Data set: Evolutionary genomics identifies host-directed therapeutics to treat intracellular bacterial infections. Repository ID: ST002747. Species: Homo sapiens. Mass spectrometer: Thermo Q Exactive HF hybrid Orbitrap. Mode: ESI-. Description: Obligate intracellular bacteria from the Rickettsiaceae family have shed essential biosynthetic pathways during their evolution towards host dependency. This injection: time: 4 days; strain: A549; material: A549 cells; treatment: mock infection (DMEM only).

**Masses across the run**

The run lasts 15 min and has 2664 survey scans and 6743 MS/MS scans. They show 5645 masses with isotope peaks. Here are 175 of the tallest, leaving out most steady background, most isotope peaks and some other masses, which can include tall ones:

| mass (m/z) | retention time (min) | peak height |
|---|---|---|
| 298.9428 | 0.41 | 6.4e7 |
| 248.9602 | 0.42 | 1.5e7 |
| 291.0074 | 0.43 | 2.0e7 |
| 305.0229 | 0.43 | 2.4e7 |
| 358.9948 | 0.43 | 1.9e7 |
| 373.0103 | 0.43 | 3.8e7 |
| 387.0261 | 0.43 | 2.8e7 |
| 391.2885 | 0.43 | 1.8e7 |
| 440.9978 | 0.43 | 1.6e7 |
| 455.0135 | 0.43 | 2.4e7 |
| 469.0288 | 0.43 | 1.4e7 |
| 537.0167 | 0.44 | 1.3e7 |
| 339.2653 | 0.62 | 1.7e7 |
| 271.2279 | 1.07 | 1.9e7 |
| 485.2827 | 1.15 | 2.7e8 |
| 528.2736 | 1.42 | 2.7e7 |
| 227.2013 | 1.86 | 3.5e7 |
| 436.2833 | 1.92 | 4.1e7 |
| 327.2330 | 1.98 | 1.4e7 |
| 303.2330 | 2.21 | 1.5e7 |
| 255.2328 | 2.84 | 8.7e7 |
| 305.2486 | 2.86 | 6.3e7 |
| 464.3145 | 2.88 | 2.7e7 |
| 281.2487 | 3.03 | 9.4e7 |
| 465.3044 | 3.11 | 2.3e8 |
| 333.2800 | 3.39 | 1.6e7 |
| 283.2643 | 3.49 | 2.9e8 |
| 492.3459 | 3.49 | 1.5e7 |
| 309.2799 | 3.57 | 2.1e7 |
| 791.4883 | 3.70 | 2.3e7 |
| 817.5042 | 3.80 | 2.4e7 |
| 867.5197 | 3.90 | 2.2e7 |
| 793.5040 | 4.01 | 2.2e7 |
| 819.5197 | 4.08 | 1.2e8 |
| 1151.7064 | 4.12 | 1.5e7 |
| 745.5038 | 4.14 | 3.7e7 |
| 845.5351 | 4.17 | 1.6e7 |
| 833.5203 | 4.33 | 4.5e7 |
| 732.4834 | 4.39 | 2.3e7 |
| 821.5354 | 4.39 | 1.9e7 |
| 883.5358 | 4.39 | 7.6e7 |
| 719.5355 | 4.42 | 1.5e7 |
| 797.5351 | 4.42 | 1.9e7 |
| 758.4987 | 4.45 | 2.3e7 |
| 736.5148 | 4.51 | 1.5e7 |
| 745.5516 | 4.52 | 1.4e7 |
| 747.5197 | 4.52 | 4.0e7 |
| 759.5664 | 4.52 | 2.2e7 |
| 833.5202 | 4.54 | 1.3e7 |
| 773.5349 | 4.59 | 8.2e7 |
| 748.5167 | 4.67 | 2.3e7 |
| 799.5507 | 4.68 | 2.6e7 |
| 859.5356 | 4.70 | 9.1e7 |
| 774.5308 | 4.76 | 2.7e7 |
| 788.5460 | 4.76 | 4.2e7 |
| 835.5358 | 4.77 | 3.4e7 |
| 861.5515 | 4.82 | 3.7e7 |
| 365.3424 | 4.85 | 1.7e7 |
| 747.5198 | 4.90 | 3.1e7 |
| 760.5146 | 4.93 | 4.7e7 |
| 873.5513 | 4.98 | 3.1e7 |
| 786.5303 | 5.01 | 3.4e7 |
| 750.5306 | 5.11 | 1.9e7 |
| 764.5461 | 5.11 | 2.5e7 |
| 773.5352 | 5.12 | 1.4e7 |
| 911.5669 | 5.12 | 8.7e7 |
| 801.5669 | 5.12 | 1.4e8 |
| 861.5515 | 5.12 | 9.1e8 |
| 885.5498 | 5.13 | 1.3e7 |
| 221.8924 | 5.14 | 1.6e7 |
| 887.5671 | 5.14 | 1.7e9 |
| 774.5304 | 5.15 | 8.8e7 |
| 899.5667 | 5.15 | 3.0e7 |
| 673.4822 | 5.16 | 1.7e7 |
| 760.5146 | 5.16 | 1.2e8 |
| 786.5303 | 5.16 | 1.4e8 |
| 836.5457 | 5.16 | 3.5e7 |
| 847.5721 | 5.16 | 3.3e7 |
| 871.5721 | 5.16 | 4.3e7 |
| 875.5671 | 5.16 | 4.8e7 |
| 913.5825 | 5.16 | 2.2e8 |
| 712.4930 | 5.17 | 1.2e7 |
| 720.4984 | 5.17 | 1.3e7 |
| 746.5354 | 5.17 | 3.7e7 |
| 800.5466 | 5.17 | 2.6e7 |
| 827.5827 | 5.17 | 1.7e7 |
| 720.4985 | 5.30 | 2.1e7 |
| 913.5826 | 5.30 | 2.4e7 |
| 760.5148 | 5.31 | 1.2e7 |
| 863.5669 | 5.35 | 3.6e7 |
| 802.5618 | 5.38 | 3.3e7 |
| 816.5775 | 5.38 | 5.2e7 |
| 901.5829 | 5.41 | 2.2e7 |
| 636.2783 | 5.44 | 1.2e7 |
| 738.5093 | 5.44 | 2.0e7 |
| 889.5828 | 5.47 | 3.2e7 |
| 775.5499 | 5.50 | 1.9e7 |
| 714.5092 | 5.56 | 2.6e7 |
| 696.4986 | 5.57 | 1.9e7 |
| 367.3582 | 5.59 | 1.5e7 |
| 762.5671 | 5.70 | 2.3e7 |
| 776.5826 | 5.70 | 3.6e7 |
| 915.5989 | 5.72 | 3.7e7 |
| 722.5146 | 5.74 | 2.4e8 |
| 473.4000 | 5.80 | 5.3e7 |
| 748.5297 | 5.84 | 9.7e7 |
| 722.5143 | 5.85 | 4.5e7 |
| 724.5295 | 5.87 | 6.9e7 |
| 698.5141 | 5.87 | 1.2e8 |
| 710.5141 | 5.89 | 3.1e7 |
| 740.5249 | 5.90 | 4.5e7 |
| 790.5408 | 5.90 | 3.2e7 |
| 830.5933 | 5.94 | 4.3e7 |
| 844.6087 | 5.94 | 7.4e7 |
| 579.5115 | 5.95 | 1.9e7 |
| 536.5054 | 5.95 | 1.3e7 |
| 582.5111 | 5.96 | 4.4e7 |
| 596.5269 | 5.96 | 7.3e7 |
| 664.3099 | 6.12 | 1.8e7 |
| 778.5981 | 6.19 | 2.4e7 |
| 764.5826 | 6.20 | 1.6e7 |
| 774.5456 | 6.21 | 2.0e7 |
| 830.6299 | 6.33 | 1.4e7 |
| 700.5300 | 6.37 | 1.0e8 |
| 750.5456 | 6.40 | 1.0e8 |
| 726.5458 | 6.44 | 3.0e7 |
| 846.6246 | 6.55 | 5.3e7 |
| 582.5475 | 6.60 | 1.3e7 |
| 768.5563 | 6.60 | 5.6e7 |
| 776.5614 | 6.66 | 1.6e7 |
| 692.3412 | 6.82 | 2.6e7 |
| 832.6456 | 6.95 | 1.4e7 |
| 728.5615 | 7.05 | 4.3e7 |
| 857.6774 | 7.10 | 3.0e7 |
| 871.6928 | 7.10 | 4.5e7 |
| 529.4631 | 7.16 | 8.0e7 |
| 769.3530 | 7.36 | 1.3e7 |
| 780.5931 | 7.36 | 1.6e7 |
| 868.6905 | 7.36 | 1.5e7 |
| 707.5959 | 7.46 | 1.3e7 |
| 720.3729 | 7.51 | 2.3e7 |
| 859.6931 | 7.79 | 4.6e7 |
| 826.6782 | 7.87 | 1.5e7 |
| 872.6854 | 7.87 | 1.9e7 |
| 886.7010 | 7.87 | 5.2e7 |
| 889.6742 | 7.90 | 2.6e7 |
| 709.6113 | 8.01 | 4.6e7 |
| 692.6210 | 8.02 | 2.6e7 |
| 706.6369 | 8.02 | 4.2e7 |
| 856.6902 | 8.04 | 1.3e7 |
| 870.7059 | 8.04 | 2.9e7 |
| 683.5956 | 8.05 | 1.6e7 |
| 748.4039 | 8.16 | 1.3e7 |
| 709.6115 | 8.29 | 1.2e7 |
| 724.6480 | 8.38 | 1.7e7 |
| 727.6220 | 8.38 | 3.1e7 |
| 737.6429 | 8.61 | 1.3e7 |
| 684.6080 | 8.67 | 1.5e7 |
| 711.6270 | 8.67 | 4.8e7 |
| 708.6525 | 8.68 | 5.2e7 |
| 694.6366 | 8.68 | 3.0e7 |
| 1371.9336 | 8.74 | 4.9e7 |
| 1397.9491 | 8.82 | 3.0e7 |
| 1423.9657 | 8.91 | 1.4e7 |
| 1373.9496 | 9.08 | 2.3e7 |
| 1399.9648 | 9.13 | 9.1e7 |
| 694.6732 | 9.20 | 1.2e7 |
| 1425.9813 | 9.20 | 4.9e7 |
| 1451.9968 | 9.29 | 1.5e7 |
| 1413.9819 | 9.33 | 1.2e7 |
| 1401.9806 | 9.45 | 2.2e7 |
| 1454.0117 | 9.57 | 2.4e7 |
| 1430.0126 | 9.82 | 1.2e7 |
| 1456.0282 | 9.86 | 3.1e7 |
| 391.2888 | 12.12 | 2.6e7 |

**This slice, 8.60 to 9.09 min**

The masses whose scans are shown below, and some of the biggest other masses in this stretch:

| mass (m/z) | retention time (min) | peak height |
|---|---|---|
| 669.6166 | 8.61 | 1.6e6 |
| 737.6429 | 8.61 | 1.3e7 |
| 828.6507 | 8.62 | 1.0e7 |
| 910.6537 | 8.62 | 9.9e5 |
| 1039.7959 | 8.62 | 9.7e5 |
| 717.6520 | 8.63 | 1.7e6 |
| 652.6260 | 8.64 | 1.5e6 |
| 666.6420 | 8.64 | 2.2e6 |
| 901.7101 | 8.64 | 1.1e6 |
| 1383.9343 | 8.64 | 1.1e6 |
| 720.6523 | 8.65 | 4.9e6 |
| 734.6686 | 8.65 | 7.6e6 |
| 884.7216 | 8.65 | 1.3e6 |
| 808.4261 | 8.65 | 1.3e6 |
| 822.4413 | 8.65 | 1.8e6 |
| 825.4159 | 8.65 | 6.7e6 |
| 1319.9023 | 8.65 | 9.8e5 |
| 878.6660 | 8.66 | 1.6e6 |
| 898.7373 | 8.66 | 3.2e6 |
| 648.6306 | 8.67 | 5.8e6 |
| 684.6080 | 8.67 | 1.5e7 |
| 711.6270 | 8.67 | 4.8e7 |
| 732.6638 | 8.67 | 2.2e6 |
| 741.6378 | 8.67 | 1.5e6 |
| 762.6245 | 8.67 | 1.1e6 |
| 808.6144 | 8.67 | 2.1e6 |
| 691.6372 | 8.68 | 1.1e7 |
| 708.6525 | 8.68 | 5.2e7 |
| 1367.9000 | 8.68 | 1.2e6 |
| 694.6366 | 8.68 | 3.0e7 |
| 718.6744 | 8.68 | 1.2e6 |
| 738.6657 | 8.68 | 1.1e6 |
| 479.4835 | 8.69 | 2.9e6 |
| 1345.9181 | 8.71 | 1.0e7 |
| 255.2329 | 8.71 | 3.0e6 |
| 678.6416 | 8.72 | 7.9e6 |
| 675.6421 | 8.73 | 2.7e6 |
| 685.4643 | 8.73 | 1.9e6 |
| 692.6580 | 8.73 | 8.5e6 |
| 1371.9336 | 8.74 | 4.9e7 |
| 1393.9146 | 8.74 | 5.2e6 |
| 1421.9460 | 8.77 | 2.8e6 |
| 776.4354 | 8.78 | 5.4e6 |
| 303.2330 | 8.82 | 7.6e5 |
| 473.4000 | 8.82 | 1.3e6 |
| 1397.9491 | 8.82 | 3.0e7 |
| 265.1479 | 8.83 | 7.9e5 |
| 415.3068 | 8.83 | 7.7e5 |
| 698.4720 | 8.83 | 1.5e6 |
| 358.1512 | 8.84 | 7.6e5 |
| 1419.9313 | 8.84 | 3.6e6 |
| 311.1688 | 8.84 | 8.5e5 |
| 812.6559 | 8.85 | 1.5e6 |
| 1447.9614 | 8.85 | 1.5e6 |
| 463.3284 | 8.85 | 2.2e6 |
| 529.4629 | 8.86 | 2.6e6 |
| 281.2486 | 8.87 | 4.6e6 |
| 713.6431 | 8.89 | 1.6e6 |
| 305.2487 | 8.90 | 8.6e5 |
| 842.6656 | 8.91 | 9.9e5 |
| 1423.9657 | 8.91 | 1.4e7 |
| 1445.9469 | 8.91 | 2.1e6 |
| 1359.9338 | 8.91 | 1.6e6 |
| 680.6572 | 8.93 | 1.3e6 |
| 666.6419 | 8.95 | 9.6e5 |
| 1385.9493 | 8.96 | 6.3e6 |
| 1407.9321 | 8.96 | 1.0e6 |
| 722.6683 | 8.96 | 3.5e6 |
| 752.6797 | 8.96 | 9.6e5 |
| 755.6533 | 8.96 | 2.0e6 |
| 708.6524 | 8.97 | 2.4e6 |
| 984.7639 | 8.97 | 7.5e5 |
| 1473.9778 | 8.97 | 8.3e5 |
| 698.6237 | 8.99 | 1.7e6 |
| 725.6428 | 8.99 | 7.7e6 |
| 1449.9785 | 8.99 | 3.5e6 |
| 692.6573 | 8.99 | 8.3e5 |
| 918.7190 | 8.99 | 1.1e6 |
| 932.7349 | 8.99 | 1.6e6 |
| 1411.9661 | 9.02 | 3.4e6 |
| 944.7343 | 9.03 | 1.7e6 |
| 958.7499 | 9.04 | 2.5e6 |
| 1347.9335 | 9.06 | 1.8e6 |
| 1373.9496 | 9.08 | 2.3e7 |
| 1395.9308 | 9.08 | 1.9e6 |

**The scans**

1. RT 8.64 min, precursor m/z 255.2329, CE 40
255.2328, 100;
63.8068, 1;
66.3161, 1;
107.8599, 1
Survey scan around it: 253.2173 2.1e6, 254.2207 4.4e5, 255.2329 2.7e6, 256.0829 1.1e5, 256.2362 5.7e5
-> Ion formula probably C16H31O2-. This scan alone may not settle the call.

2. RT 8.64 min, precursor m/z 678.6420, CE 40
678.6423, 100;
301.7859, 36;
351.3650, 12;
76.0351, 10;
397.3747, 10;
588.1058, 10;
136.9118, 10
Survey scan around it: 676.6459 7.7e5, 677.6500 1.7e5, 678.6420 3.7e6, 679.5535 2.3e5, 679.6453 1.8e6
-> Ion formula probably C43H84NO4-. This scan alone may not settle the call.

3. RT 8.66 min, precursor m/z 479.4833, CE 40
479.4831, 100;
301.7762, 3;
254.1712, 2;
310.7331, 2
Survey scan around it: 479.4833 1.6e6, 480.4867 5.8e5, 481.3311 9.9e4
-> Ion formula probably C32H63O2-. This scan alone may not settle the call.

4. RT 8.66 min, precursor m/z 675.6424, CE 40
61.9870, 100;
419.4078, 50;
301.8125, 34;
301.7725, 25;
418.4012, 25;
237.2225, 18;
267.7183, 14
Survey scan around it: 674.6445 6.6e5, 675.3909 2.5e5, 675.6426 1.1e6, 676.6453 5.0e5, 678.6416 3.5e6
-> Likely inorganic or metal-containing ion. This scan alone may not settle the call. (p = 0.78)

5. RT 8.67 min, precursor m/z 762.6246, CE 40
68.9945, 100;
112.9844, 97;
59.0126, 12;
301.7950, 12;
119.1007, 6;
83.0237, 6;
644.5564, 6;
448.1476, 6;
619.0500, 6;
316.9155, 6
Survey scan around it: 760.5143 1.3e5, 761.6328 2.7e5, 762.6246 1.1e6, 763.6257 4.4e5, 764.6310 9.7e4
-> Ion formula probably C44H85NNaO7-. This ion alone may not settle the call.

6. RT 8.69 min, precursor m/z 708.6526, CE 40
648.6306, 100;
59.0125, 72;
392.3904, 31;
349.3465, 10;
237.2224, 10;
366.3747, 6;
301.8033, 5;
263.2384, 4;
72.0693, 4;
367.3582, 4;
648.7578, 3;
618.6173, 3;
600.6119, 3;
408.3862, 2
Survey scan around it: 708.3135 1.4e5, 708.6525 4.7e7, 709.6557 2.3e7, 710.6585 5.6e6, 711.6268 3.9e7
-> The ion is C44H86NO5-.

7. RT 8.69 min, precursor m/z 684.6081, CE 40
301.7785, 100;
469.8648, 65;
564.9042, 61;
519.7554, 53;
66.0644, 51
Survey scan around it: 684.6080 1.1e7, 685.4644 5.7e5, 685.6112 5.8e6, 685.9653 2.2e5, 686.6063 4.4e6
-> Appears at about the same time as scan 6, and together they fit one molecule, C42H83NO3, as [M+CH3COO]- there and [M+Cl]- here. Going by this scan only: Likely inorganic or metal-containing ion. (p = 0.65)

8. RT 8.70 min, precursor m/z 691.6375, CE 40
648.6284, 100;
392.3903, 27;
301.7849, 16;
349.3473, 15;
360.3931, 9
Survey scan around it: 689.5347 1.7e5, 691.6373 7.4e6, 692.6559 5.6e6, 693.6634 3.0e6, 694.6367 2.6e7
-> Likely inorganic or metal-containing ion. This scan alone may not settle the call. (p = 0.78)

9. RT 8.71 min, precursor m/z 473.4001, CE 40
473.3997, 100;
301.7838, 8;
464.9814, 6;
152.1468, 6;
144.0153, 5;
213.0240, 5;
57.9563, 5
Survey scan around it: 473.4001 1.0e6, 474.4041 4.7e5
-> Ion formula probably C31H53O3-. This scan alone may not settle the call.

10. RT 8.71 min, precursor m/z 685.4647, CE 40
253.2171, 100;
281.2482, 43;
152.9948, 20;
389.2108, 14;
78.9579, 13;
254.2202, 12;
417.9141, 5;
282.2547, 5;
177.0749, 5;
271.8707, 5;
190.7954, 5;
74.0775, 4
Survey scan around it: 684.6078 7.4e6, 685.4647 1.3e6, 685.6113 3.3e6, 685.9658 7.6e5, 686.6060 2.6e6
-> Likely multiply charged ion. This ion alone may not settle the call. (p = 0.90) The spectrum may be mixed.

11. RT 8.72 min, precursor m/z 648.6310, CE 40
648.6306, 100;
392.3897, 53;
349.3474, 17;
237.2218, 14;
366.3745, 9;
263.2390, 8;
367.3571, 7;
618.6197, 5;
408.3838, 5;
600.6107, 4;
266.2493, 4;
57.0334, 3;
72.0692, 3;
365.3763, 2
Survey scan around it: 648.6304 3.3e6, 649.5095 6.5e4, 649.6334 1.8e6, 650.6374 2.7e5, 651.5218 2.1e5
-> Elutes with scan 6, and together they fit one molecule, C42H83NO3, as [M+CH3COO]- there and [M-H]- here. [M-H]- of C42H83NO3. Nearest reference: Cer 42:1;O2; the fit is partial.
Peak assignments:
237.2218 C16H29O-
266.2493 C17H32NO-
349.3474 C24H45O-
366.3745 C24H48NO-
367.3571 C24H47O2-
392.3897 C26H50NO-
408.3838 C26H50NO2-
648.6306 C42H82NO3- (precursor)

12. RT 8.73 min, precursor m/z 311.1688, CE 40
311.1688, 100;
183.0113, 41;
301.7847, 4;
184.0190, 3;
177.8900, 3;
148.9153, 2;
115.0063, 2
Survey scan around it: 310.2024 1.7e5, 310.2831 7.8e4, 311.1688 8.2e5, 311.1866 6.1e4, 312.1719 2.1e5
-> Ion C17H27O3S-, likely [M-H]- of C17H28O3S; structure open. (p = 0.96). Likely class: Benzene and substituted derivatives.
Possible structures for C17H28O3S [M-H]- (probability):
4-undecan-3-ylbenzenesulfonic acid, CCCCCCCCC(CC)c1ccc(S(=O)(=O)O)cc1 13%
4-undecan-6-ylbenzenesulfonic acid, CCCCCC(CCCCC)c1ccc(S(=O)(=O)O)cc1 11%
C11-LAS, CCCCCCC(CCCC)c1ccc(S(=O)(=O)O)cc1 7%
4-undecan-2-ylbenzenesulfonic acid, CCCCCCCCCC(C)c1ccc(S(=O)(=O)O)cc1 7%
none of these 62%
Peak assignments:
183.0113 C8H7O3S-
311.1688 C17H27O3S- (precursor)

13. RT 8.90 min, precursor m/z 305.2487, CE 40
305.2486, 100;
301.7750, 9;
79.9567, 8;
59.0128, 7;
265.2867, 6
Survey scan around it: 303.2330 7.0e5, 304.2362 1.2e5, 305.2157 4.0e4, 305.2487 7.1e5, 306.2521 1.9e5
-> Ion formula probably C20H33O2-. This scan alone may not settle the call.

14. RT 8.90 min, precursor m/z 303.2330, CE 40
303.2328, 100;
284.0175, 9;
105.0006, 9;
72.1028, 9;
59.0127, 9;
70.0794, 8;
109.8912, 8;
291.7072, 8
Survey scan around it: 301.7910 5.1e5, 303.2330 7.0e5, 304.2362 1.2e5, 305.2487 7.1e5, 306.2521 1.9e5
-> The ion is C20H31O2-. This scan alone may not settle the call.

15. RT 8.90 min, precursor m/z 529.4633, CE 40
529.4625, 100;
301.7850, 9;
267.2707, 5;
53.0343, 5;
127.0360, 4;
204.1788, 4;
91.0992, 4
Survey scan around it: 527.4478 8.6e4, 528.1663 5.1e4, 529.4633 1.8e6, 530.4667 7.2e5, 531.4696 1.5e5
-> Ion formula probably C35H61O3-. This scan alone may not settle the call.

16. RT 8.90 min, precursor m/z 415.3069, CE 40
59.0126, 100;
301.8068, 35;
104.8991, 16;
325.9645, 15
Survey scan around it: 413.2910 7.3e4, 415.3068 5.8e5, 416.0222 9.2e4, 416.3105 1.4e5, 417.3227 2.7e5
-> Ion formula probably C23H43O6-. This scan alone may not settle the call.

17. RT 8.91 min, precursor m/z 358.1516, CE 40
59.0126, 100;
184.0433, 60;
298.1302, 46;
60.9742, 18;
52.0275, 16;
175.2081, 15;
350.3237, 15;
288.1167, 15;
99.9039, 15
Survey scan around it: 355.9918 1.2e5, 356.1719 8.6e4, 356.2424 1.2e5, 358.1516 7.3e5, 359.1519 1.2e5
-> Ion formula probably C16H24NO8-. Some main peaks are unassigned, so the spectrum may be mixed.

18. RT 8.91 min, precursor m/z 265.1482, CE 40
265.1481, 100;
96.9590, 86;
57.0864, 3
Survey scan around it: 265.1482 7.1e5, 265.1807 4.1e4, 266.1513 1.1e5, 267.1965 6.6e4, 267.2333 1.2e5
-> [M-H]- of C12H26O4S; a weak lead is Dodecyl sulfate, CCCCCCCCCCCCOS(=O)(=O)O or something close to it. (p = 0.66). Likely class: Organic sulfuric acids and derivatives. This scan alone may not settle the call.
Peak assignments:
96.9590 HO4S-
265.1481 C12H25O4S- (precursor)

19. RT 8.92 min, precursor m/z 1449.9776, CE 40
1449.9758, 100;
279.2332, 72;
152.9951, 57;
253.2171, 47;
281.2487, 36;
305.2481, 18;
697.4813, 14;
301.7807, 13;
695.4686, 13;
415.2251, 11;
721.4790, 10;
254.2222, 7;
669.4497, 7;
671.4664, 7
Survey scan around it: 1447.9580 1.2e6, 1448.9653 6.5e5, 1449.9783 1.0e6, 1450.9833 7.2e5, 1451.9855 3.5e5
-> Ion formula probably C81H143O17P2-. (p = 0.72). Likely class: Glycerophospholipids.
Peak assignments:
152.9951 C3H6O5P-
253.2171 C16H29O2-
279.2332 C18H31O2-
281.2487 C18H33O2-
305.2481 C20H33O2-
415.2251 C21H36O6P-
1449.9758 C81H143O17P2- (precursor)

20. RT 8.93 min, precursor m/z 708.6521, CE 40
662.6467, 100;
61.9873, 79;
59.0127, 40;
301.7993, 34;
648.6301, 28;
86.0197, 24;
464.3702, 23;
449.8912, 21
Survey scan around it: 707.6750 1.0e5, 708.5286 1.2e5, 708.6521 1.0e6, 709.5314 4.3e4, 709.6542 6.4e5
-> The ion is C44H86NO5-.

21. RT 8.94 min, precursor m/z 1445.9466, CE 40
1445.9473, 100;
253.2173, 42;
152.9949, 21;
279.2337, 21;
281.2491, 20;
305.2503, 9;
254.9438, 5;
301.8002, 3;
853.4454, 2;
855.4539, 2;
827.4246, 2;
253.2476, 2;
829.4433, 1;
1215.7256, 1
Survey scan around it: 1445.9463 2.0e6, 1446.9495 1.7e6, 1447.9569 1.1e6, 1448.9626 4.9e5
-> Ion formula probably C79H140NaO17P2-. This ion alone may not settle the call. (p = 0.71).
Peak assignments:
253.2173 C16H29O2-
254.9438 C3H6NaO8P2-
281.2491 C18H33O2-
1445.9473 C79H140NaO17P2- (precursor)

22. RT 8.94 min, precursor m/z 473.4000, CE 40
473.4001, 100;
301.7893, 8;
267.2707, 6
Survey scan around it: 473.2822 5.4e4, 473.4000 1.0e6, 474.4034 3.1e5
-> Ion formula probably C31H53O3-. This scan alone may not settle the call.

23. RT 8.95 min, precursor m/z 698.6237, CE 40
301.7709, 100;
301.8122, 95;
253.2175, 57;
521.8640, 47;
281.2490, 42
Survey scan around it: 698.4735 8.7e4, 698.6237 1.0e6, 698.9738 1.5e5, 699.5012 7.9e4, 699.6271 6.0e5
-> Appears at about the same time as scan 20, and the two masses fit one molecule, C43H85NO3, as [M+HCOO]- there and [M+Cl]- here. From this scan alone: Likely inorganic or metal-containing ion. (p = 0.65)

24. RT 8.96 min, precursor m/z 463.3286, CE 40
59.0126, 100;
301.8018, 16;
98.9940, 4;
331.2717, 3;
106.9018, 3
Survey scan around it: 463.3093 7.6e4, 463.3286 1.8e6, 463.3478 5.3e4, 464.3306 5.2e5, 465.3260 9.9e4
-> Ion formula probably C24H47O8-.

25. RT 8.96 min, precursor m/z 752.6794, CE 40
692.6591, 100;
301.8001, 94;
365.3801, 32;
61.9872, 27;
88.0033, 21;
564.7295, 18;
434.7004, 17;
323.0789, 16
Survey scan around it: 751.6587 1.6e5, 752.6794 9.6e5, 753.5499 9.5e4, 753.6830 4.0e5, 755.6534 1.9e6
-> Ion formula probably C46H90NO6-.

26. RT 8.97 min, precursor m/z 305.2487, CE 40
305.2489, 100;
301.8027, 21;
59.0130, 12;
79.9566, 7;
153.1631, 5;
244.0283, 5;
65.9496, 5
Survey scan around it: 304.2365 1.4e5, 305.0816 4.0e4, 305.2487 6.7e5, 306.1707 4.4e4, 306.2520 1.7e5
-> Ion formula probably C20H33O2-. This scan alone may not settle the call.

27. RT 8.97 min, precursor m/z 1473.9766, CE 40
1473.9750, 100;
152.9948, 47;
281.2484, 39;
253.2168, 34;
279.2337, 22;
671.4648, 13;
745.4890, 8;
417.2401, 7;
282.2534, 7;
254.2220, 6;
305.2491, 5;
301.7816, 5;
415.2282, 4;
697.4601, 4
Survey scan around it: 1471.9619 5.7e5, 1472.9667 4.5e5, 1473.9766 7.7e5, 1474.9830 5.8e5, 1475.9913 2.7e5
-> Ion formula probably C83H143O17P2-. (p = 0.72). Likely class: Glycerophospholipids.
Peak assignments:
152.9948 C3H6O5P-
253.2168 C16H29O2-
281.2484 C18H33O2-
305.2491 C20H33O2-
415.2282 C28H31O3-
417.2401 C21H38O6P-
1473.9750 C83H143O17P2- (precursor)

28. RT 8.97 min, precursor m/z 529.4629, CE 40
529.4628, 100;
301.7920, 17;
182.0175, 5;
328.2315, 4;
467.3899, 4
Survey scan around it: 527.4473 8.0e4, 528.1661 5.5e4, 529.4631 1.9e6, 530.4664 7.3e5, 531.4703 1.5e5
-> Ion formula probably C35H61O3-. This scan alone may not settle the call.

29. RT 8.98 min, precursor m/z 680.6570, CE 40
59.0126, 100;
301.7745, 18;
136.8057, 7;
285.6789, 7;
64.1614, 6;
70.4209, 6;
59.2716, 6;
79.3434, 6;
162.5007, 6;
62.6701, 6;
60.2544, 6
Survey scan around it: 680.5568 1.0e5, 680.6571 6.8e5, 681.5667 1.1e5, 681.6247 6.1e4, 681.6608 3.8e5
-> Ion formula probably C43H86NO4-. This scan alone may not settle the call.

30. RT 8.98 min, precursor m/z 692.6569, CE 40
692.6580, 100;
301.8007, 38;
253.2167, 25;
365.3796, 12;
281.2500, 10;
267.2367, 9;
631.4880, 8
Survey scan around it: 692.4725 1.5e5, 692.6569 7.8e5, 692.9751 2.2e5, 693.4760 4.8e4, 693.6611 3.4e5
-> Ion formula probably C44H86NO4-. This scan alone may not settle the call.

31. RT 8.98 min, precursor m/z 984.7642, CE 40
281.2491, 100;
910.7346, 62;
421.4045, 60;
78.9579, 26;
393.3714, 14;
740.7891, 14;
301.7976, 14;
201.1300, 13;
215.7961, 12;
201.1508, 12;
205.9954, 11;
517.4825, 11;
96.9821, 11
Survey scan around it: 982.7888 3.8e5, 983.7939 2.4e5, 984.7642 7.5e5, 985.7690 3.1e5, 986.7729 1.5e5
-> A weak lead: PC 46:2, C54H104NO8P, [M+CH3COO]-. (p = 0.94).
Peak assignments:
78.9579 O3P-
281.2491 C18H33O2-
421.4045 C28H53O2-
517.4825 C31H65O5-

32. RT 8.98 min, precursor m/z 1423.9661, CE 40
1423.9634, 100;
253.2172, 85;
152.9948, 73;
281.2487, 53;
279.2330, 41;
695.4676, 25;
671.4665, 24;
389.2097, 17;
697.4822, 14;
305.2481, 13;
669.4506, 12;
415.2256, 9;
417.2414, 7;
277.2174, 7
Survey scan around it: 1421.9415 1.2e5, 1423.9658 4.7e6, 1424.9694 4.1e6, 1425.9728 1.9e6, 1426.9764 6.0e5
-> Ion formula probably C79H141O17P2-. (p = 0.72).
Peak assignments:
152.9948 C3H6O5P-
253.2172 C16H29O2-
277.2174 C18H29O2-
279.2330 C18H31O2-
281.2487 C18H33O2-
305.2481 C20H33O2-
389.2097 C19H34O6P-
415.2256 C21H36O6P-
417.2414 C21H38O6P-
1423.9634 C79H141O17P2- (precursor)

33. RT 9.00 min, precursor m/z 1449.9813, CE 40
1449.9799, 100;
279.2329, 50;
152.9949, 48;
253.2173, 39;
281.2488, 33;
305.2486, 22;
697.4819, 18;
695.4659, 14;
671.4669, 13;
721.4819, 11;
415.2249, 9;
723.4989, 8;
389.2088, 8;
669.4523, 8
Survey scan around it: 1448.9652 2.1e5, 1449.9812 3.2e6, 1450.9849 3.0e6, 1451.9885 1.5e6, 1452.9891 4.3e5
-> Ion formula probably C81H143O17P2-. (p = 0.72). Likely class: Glycerophospholipids.
Peak assignments:
152.9949 C3H6O5P-
253.2173 C16H29O2-
279.2329 C18H31O2-
281.2488 C18H33O2-
305.2486 C20H33O2-
389.2088 C19H34O6P-
415.2249 C21H36O6P-
1449.9799 C81H143O17P2- (precursor)

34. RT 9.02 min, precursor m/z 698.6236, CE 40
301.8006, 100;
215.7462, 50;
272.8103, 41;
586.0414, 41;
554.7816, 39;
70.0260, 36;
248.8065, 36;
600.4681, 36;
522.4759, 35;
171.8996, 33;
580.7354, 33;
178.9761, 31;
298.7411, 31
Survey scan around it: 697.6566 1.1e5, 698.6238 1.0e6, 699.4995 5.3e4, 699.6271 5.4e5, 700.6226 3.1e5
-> Appears at about the same time as scan 20, and together they fit one molecule, C43H85NO3, as [M+HCOO]- there and [M+Cl]- here. From this scan alone: Likely inorganic or metal-containing ion. (p = 0.65)

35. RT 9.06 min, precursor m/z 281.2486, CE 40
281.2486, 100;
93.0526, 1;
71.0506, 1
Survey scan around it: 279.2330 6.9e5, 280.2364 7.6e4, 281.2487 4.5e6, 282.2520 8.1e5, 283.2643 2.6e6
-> Ion formula probably C18H33O2-. This scan alone may not settle the call.

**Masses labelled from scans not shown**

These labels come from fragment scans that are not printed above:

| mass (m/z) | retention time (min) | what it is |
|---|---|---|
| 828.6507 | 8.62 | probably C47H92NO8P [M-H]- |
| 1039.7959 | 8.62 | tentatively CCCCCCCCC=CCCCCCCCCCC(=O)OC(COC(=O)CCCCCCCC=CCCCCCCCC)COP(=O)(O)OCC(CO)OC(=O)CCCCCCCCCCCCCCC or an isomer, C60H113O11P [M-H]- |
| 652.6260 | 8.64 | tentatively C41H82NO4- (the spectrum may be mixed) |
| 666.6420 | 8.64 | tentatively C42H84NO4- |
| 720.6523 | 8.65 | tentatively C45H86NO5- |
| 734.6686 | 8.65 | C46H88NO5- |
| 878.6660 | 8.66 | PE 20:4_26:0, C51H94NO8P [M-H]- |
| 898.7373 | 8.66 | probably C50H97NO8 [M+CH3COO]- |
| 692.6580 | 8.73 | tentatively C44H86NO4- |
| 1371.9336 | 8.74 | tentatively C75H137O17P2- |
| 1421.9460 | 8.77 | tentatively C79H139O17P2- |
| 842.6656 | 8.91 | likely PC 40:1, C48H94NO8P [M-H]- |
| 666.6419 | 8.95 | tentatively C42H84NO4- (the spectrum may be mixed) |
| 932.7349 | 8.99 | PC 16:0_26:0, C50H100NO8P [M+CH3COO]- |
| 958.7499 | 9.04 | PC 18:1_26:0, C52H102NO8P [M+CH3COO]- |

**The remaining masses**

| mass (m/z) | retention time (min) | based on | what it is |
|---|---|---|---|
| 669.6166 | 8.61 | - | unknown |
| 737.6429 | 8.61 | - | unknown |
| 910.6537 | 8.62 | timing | probably [M-H+CH3COONa]- of the molecule that gives 828.6507 (C47H92NO8P) |
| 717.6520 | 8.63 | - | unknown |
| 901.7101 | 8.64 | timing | probably [M+NO3]- of the molecule that gives 898.7373 (C50H97NO8) |
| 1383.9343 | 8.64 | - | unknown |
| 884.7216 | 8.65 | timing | probably [M+HCOO]- of the molecule that gives 898.7373 (C50H97NO8) |
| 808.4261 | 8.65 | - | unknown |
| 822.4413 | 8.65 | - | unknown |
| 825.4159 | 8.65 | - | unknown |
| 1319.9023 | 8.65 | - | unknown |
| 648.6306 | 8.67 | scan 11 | tentatively Cer 42:1;O2 or an isomer, C42H83NO3 [M-H]- |
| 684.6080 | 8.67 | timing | probably [M+Cl]- of the molecule that gives 648.6306 (tentatively Cer 42:1;O2 or an isomer) |
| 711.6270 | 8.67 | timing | probably [M+NO3]- of the molecule that gives 648.6306 (tentatively Cer 42:1;O2 or an isomer) |
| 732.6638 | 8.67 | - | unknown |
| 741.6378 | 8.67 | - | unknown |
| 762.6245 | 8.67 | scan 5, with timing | tentatively C44H85NNaO7-, though it may just be [M+CF3COO]- of the molecule that gives 648.6306 (tentatively Cer 42:1;O2 or an isomer) |
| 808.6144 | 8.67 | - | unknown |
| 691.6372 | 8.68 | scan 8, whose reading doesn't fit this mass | unknown |
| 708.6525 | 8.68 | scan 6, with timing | probably [M+CH3COO]- of the molecule that gives 648.6306 (tentatively Cer 42:1;O2 or an isomer) |
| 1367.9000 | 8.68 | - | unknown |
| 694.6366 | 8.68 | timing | probably [M+HCOO]- of the molecule that gives 648.6306 (tentatively Cer 42:1;O2 or an isomer) |
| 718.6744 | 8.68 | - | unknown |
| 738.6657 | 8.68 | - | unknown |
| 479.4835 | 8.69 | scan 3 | tentatively C32H63O2- |
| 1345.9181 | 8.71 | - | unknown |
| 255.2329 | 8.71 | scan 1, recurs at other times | tentatively C16H31O2- (perhaps background, or a peak's tail) |
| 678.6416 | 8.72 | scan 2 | tentatively C43H84NO4- |
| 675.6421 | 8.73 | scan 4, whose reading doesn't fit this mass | unknown |
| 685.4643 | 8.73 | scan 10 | probably a multiply charged ion |
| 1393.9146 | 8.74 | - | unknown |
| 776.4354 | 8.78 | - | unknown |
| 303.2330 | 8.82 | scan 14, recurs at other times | probably C20H31O2- (perhaps background, or a peak's tail) |
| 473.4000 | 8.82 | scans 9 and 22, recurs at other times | tentatively C31H53O3- (perhaps background, or a peak's tail) |
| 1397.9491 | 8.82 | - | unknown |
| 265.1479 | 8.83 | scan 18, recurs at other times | tentatively Dodecyl sulfate or an isomer, C12H26O4S [M-H]-, usually a lab contaminant (perhaps background, or a peak's tail) |
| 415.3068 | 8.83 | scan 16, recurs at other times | tentatively C23H43O6- (perhaps background, or a peak's tail) |
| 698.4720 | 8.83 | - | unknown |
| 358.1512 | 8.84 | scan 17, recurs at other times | tentatively C16H24NO8- (the spectrum may be mixed) (perhaps background, or a peak's tail) |
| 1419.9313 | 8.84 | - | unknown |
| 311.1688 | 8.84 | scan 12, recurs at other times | probably C17H28O3S [M-H]- (perhaps background, or a peak's tail) |
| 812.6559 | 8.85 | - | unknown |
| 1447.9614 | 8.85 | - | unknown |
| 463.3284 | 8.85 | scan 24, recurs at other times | tentatively C24H47O8- (perhaps background, or a peak's tail) |
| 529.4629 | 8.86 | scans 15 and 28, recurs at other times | tentatively C35H61O3- (perhaps background, or a peak's tail) |
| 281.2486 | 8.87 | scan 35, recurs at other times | tentatively C18H33O2- (perhaps background, or a peak's tail) |
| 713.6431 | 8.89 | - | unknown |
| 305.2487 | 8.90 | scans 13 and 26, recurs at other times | tentatively C20H33O2- (perhaps background, or a peak's tail) |
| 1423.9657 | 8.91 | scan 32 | tentatively C79H141O17P2- |
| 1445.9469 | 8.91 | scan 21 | tentatively C79H140NaO17P2- |
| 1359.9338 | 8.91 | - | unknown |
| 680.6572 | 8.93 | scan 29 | tentatively C43H86NO4- |
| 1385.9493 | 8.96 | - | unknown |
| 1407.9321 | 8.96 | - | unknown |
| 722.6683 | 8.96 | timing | probably [M+CH3COO]- of the molecule that gives 708.6524 (C43H85NO3) |
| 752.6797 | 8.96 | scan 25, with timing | probably [M+CH3COO]- of the molecule that gives 692.6573 (tentatively C44H87NO4) |
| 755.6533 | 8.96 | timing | probably [M+NO3]- of the molecule that gives 692.6573 (tentatively C44H87NO4) |
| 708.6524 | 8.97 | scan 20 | probably C44H86NO5-, which with 722.6683, 698.6237 and 725.6428 fits [M+HCOO]- of C43H85NO3 |
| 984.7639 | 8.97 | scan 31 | tentatively PC 46:2, C54H104NO8P [M+CH3COO]- |
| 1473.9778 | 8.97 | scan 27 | tentatively C83H143O17P2- |
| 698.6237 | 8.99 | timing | probably [M+Cl]- of the molecule that gives 708.6524 (C43H85NO3) |
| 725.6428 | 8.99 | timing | probably [M+NO3]- of the molecule that gives 708.6524 (C43H85NO3) |
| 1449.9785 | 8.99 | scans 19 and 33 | tentatively C81H143O17P2- |
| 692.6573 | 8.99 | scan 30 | tentatively C44H86NO4-, which with 752.6797 and 755.6533 fits [M-H]- of C44H87NO4 |
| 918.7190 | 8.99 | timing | probably [M+HCOO]- of the molecule that gives 932.7349 (PC 16:0_26:0) |
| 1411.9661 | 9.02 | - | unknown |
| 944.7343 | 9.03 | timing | probably [M+HCOO]- of the molecule that gives 958.7499 (PC 18:1_26:0) |
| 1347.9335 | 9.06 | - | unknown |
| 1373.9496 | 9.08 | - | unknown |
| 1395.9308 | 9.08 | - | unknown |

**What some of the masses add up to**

- At 8.62 min, 2 masses probably come from one molecule, C47H92NO8P: 828.6507 [M-H]- and 910.6537 [M-H+CH3COONa]-.
- At 8.66 min, 3 masses probably come from one molecule, C50H97NO8: 898.7373 [M+CH3COO]-, 884.7216 [M+HCOO]- and 901.7101 [M+NO3]-.
- At 8.67 min, 5 masses probably come from one molecule, tentatively Cer 42:1;O2 or an isomer (C42H83NO3): 648.6306 [M-H]-, 694.6366 [M+HCOO]-, 708.6525 [M+CH3COO]-, 684.6080 [M+Cl]- and 711.6270 [M+NO3]-.
- At 8.97 min, 4 masses probably come from one molecule, C43H85NO3: 708.6524 [M+HCOO]-, 722.6683 [M+CH3COO]-, 698.6237 [M+Cl]- and 725.6428 [M+NO3]-.
- At 8.99 min, 2 masses probably come from one molecule, PC 16:0_26:0 (C50H100NO8P): 932.7349 [M+CH3COO]- and 918.7190 [M+HCOO]-.
- At 8.99 min, 3 masses probably come from one molecule, C44H87NO4: 692.6573 [M-H]-, 752.6797 [M+CH3COO]- and 755.6533 [M+NO3]-.
- At 9.04 min, 2 masses probably come from one molecule, PC 18:1_26:0 (C52H102NO8P): 958.7499 [M+CH3COO]- and 944.7343 [M+HCOO]-.